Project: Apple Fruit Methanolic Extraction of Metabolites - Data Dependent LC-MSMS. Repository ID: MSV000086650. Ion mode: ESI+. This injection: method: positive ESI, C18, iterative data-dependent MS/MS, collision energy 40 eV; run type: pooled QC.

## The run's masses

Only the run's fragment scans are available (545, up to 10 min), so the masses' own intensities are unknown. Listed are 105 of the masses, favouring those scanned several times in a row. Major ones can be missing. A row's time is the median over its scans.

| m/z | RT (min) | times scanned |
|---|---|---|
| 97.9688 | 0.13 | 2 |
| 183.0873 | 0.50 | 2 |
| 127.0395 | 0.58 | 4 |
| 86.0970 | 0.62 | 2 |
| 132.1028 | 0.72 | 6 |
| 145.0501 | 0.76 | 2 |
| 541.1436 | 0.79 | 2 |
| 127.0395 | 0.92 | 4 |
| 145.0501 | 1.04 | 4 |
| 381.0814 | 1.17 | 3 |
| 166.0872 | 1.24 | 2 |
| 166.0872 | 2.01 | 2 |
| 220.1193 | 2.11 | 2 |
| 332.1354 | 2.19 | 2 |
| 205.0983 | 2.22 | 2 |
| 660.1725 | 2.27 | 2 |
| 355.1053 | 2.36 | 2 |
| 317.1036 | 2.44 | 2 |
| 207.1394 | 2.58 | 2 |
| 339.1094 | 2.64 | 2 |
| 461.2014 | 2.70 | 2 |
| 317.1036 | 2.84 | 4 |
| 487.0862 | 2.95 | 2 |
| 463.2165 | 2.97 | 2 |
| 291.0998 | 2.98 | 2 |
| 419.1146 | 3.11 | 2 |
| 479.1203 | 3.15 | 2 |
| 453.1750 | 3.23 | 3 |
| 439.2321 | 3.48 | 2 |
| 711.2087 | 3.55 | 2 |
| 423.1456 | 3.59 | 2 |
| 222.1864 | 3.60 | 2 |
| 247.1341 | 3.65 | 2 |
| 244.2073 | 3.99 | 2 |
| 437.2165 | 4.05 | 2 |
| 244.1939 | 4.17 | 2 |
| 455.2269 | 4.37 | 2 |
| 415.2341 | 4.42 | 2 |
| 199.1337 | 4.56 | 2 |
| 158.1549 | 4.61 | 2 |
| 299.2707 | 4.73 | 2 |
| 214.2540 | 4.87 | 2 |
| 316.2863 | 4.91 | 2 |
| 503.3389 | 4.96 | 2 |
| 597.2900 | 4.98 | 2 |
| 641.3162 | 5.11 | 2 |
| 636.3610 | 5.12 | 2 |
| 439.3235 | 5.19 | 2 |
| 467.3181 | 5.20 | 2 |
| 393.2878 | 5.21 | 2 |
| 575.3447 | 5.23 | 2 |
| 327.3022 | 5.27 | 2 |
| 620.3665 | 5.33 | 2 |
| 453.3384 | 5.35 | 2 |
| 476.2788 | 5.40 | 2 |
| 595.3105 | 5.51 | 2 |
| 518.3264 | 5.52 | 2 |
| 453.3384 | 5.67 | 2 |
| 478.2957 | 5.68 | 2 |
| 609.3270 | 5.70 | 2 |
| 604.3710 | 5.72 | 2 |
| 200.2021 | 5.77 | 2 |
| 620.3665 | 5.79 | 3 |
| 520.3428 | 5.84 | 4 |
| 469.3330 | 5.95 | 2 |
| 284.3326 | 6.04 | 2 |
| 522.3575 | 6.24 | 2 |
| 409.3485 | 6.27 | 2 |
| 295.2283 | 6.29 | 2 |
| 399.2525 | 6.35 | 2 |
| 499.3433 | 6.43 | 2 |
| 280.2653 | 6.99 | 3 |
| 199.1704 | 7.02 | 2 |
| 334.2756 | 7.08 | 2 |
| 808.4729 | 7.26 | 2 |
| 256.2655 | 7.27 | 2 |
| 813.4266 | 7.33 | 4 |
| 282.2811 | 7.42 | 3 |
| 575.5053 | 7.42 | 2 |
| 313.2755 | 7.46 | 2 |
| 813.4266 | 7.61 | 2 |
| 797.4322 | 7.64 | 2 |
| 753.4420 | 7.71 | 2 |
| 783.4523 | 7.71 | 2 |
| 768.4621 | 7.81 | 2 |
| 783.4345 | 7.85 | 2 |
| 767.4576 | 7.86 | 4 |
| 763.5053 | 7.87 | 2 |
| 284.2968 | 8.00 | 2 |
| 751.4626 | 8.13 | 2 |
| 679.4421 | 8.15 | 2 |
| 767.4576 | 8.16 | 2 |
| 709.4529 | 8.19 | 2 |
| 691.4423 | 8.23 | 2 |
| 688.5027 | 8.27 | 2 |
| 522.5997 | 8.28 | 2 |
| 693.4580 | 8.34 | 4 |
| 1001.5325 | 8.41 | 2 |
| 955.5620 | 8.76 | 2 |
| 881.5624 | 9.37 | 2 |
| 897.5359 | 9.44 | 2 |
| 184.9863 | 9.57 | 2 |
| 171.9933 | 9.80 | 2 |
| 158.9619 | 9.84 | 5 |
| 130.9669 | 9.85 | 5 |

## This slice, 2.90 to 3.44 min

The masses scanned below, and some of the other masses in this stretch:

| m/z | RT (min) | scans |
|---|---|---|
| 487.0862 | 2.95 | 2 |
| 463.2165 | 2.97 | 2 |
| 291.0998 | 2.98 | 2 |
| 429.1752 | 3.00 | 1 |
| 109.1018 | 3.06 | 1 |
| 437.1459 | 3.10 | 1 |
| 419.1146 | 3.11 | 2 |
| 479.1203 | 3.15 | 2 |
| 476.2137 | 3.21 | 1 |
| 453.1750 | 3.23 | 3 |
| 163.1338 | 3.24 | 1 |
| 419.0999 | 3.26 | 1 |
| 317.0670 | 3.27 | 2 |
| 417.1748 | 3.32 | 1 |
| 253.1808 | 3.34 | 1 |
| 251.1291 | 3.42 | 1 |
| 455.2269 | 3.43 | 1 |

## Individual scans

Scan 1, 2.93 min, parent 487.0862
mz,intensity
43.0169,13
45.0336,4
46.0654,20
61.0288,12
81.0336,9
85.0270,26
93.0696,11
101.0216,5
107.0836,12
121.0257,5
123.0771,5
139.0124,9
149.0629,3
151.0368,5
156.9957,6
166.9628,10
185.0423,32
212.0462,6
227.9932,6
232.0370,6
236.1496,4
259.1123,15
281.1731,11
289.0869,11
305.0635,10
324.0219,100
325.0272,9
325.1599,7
The ion is C21H20NaO12+.

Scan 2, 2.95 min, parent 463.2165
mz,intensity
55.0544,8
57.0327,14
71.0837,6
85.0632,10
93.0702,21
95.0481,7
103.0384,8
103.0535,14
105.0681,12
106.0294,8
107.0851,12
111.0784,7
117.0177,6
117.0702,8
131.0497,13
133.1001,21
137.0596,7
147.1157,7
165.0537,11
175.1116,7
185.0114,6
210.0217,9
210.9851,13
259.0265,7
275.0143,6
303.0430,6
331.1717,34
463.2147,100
Neutral losses: C5H8O4 to 331.1717. Small ions: 107.0851 C8H11+, 103.0535 C8H7+, 103.0384 C4H7O3+, 93.0702 C7H9+, 57.0327 C3H5O+.

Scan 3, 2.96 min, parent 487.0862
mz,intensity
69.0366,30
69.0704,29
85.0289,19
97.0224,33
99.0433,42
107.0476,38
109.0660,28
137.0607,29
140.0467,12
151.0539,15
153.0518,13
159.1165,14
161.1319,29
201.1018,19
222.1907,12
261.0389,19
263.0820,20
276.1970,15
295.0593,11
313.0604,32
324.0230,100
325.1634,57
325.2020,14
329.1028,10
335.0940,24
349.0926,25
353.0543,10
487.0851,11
Best ion formula, uncertain: C21H20NaO12+. Confidence 0.66.
Structure candidates for C21H20O12 [M+Na]+, most likely first: Hyperoside, O=c1c(OC2OC(CO)C(O)C(O)C2O)c(-c2ccc(O)c(O)c2)oc2cc(O)cc(O)c12 (25%) | none of these (75%)

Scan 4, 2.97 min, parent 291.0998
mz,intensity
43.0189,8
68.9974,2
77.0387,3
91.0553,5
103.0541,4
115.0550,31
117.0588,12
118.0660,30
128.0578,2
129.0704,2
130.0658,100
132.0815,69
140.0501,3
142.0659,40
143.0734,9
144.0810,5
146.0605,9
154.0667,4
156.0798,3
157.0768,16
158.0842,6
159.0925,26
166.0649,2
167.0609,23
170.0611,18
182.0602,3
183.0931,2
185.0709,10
[M+H]+ of C14H14N2O5; probably Malonyltryptophan, O=C(O)CC(=O)NC(Cc1c[nH]c2ccccc12)C(=O)O or a near isomer. Confidence 0.71. Class: Carboxylic acids and derivatives.
Structure candidates for C14H14N2O5 [M+H]+, most likely first: Malonyltryptophan, O=C(O)CC(=O)NC(Cc1c[nH]c2ccccc12)C(=O)O (23%) | none of these (77%)

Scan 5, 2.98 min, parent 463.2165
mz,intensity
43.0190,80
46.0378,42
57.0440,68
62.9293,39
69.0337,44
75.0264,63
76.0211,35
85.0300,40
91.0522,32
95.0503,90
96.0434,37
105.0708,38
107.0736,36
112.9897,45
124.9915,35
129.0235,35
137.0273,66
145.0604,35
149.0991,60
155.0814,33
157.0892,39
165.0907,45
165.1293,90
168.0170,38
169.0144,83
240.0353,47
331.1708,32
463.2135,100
Neutral losses: C5H8O4 to 331.1708. Small ions: 145.0604 C5H9N2O3+, 69.0337 C4H5O+, 57.0440 C2H5N2+.

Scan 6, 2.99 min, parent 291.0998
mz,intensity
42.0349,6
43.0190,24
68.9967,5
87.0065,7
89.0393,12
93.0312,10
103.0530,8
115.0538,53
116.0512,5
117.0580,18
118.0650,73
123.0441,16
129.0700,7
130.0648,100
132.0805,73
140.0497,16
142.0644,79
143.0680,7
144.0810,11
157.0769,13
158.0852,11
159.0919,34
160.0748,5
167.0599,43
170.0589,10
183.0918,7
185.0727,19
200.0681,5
[M+H]+ of C14H14N2O5; a weak lead is Malonyltryptophan, O=C(O)CC(=O)NC(Cc1c[nH]c2ccccc12)C(=O)O or something close to it. Confidence 0.70. Class: Carboxylic acids and derivatives.
Structure candidates for C14H14N2O5 [M+H]+, most likely first: Malonyltryptophan, O=C(O)CC(=O)NC(Cc1c[nH]c2ccccc12)C(=O)O (23%) | none of these (77%)

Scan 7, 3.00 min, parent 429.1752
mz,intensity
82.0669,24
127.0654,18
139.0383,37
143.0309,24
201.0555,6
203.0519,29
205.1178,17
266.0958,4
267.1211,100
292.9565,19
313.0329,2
Neutral losses: C6H10O5 to 267.1211. Likely formula C18H30O10 ([M+Na]+, ion C18H30NaO10+). A better scan would help confirm this. Confidence 0.92.

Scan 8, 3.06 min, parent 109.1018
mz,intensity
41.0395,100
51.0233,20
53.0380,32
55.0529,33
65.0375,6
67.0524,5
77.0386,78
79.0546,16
Neutral losses: C4H8 to 53.0380, C5H8 to 41.0395. Best ion formula, uncertain: C8H13+. Confidence 0.53.

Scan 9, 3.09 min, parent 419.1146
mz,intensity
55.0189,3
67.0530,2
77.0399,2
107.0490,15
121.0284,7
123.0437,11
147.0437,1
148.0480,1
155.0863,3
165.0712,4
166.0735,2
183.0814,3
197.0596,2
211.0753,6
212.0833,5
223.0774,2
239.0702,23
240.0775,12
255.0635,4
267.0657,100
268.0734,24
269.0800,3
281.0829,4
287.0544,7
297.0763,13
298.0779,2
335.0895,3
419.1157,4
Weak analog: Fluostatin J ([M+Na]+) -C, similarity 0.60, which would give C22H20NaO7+.

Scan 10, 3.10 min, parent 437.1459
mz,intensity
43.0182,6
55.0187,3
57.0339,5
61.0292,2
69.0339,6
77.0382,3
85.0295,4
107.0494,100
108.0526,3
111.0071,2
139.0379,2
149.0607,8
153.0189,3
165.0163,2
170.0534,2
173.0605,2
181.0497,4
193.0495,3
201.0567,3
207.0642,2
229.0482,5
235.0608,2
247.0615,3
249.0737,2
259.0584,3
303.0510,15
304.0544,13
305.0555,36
[M+H]+ of C21H24O10; a weak lead is Phloridzin, O=C(CCc1ccc(O)cc1)c1c(O)cc(O)cc1OC1OC(CO)C(O)C(O)C1O or something close to it. Confidence 0.58. Class: Flavonoids.
Structure candidates for C21H24O10 [M+H]+, most likely first: Phloridzin, O=C(CCc1ccc(O)cc1)c1c(O)cc(O)cc1OC1OC(CO)C(O)C(O)C1O (19%) | O=C(CCc1ccc(O)cc1)c1c(O)cc(O)cc1OC1OC(O)C(O)C(CO)C1O (5%) | Nothofagin, O=C(CCc1ccc(O)cc1)c1c(O)cc(O)c(C2OC(CO)C(O)C(O)C2O)c1O (4%) | O=C(CCc1ccc(OC2OC(CO)C(O)C(O)C2O)cc1)c1c(O)cc(O)cc1O (4%) | none of these (68%)

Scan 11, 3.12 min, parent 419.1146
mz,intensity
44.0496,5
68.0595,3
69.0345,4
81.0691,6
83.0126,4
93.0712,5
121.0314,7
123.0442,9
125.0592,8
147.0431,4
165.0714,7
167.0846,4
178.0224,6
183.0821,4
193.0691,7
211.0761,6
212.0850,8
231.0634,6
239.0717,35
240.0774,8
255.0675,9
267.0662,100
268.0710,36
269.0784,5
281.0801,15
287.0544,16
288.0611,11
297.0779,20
Small ions: 123.0442 C7H7O2+, 44.0496 C2H6N+.

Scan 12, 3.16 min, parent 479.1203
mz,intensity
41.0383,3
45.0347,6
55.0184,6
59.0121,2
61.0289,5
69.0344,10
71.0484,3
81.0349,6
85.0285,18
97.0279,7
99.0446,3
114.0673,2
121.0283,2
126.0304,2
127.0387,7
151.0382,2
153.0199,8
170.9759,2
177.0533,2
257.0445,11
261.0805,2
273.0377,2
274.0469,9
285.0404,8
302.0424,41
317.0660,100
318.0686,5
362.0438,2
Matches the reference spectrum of Isorhamnetin-3-O-glucoside. Formula C22H22O12, ion [M+H]+, structure COc1cc(-c2oc3cc(O)cc(O)c3c(=O)c2OC2OC(CO)C(O)C(O)C2O)ccc1O. A positional isomer or stereoisomer could give the same spectrum.

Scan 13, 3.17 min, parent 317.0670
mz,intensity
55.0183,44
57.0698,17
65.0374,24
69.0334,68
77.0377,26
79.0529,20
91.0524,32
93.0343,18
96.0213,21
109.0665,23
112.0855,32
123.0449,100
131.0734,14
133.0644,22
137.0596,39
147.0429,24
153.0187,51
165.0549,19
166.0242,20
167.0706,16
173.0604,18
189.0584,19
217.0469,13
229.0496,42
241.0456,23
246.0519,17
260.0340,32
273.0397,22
The ion is C16H13O7+. Confidence 0.96.

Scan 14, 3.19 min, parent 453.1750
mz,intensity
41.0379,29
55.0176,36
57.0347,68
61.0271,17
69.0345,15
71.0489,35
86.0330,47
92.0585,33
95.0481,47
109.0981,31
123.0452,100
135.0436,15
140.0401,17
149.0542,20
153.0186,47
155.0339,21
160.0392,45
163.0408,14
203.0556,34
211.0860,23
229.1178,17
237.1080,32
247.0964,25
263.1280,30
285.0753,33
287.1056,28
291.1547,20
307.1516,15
The ion is C20H30NaO10+. A better scan would help confirm this.

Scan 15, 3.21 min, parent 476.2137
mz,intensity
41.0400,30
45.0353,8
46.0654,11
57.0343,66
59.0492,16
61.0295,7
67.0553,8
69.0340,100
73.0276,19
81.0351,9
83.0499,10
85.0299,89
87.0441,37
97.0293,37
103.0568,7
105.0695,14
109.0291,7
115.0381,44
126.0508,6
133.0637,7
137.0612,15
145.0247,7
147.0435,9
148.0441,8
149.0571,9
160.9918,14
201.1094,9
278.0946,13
Likely formula C21H30O11 ([M+NH4]+, ion C21H34NO11+). Confidence 0.86.
Structure candidates for C21H30O11 [M+NH4]+, most likely first: 2-Methoxy-4-allylphenyl 6-O-apio-furanosyl-glucopyranoside, C=CCc1ccc(OC2OC(COC3OCC(O)(CO)C3O)C(O)C(O)C2O)c(OC)c1 (12%) | Gein, C=CCc1ccc(OC2OC(COC3OCC(O)C(O)C3O)C(O)C(O)C2O)c(OC)c1 (12%) | none of these (76%)

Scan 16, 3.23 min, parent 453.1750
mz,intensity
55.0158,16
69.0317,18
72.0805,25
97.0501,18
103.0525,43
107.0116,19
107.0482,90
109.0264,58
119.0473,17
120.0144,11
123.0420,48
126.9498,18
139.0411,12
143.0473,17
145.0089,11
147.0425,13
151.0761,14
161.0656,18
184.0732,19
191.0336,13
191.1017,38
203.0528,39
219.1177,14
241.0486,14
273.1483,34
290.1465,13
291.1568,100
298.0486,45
Likely formula C20H30O10 ([M+Na]+, ion C20H30NaO10+). A better scan would help confirm this. Confidence 0.90.

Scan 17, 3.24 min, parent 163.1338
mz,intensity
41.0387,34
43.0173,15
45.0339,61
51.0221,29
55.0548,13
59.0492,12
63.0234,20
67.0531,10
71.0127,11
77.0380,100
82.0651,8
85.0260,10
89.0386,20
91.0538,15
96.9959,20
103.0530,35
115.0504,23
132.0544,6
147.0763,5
Likely formula C8H18O3 ([M+H]+, ion C8H19O3+).

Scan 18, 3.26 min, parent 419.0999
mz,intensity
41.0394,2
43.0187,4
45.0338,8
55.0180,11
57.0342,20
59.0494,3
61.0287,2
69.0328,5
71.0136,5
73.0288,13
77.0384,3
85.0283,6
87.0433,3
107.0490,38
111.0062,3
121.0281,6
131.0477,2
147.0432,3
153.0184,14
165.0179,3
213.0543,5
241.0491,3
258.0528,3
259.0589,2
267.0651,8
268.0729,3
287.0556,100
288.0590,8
Tentative: Juglanin (C20H18O10, [M+H]+), O=c1c(OC2OC(CO)C(O)C2O)c(-c2ccc(O)cc2)oc2cc(O)cc(O)c12, or a close isomer. Could also be Kaempferol-3-O-arabinoside (O=c1c(OC2OCC(O)C(O)C2O)c(-c2ccc(O)cc2)oc2cc(O)cc(O)c12).

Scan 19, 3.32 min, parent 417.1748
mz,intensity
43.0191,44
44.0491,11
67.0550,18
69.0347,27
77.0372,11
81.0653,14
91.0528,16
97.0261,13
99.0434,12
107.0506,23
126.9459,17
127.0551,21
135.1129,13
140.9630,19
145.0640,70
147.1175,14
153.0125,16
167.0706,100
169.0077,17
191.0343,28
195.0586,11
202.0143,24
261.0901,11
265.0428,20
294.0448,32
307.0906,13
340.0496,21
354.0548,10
Small ions: 147.1175 C11H15+, 135.1129 C5H15N2O2+, 127.0551 C10H7+, 67.0550 C5H7+, 44.0491 C2H6N+.

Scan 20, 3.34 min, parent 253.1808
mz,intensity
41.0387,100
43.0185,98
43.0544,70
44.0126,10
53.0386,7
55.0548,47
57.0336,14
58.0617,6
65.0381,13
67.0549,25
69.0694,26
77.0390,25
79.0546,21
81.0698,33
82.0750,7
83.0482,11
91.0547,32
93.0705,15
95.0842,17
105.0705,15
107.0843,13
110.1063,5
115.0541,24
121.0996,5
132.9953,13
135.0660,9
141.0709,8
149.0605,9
Likely formula C15H24O3 ([M+H]+, ion C15H25O3+). Confidence 0.91.

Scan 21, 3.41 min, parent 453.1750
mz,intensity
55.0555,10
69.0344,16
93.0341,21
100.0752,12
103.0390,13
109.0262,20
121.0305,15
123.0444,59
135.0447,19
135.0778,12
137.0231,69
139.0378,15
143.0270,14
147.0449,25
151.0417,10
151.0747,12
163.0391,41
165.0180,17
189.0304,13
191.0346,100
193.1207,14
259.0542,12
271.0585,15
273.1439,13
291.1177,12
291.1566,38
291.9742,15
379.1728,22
Neutral losses: C2H2O3 to 379.1728. Small ions: 123.0444 C7H7O2+, 103.0390 C4H7O3+, 93.0341 C6H5O+.

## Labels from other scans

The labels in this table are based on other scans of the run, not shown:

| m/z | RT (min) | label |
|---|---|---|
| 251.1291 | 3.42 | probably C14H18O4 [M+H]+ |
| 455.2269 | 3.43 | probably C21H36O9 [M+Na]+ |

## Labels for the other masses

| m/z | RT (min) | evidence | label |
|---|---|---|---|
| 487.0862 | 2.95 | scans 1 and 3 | probably C21H20NaO12+ |
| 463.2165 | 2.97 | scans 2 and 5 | not assigned |
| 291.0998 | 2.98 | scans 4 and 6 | likely Malonyltryptophan or an isomer, C14H14N2O5 [M+H]+ |
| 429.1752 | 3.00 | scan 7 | probably C18H30O10 [M+Na]+ |
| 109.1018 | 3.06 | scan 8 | tentatively C8H13+ |
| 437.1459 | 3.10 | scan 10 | tentatively Phloridzin or an isomer, C21H24O10 [M+H]+ |
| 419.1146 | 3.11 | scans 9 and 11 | not assigned |
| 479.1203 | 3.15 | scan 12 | putatively Isorhamnetin-3-O-glucoside or an isomer, C22H22O12 [M+H]+ |
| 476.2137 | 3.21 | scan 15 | probably C21H30O11 [M+NH4]+ |
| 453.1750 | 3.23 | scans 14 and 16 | probably C20H30O10 [M+Na]+ |
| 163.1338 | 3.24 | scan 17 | probably C8H18O3 [M+H]+ |
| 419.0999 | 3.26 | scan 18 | tentatively Juglanin or an isomer, C20H18O10 [M+H]+ |
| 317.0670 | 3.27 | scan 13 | C16H13O7+ |
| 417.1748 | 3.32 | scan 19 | not assigned |
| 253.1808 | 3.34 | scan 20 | probably C15H24O3 [M+H]+ |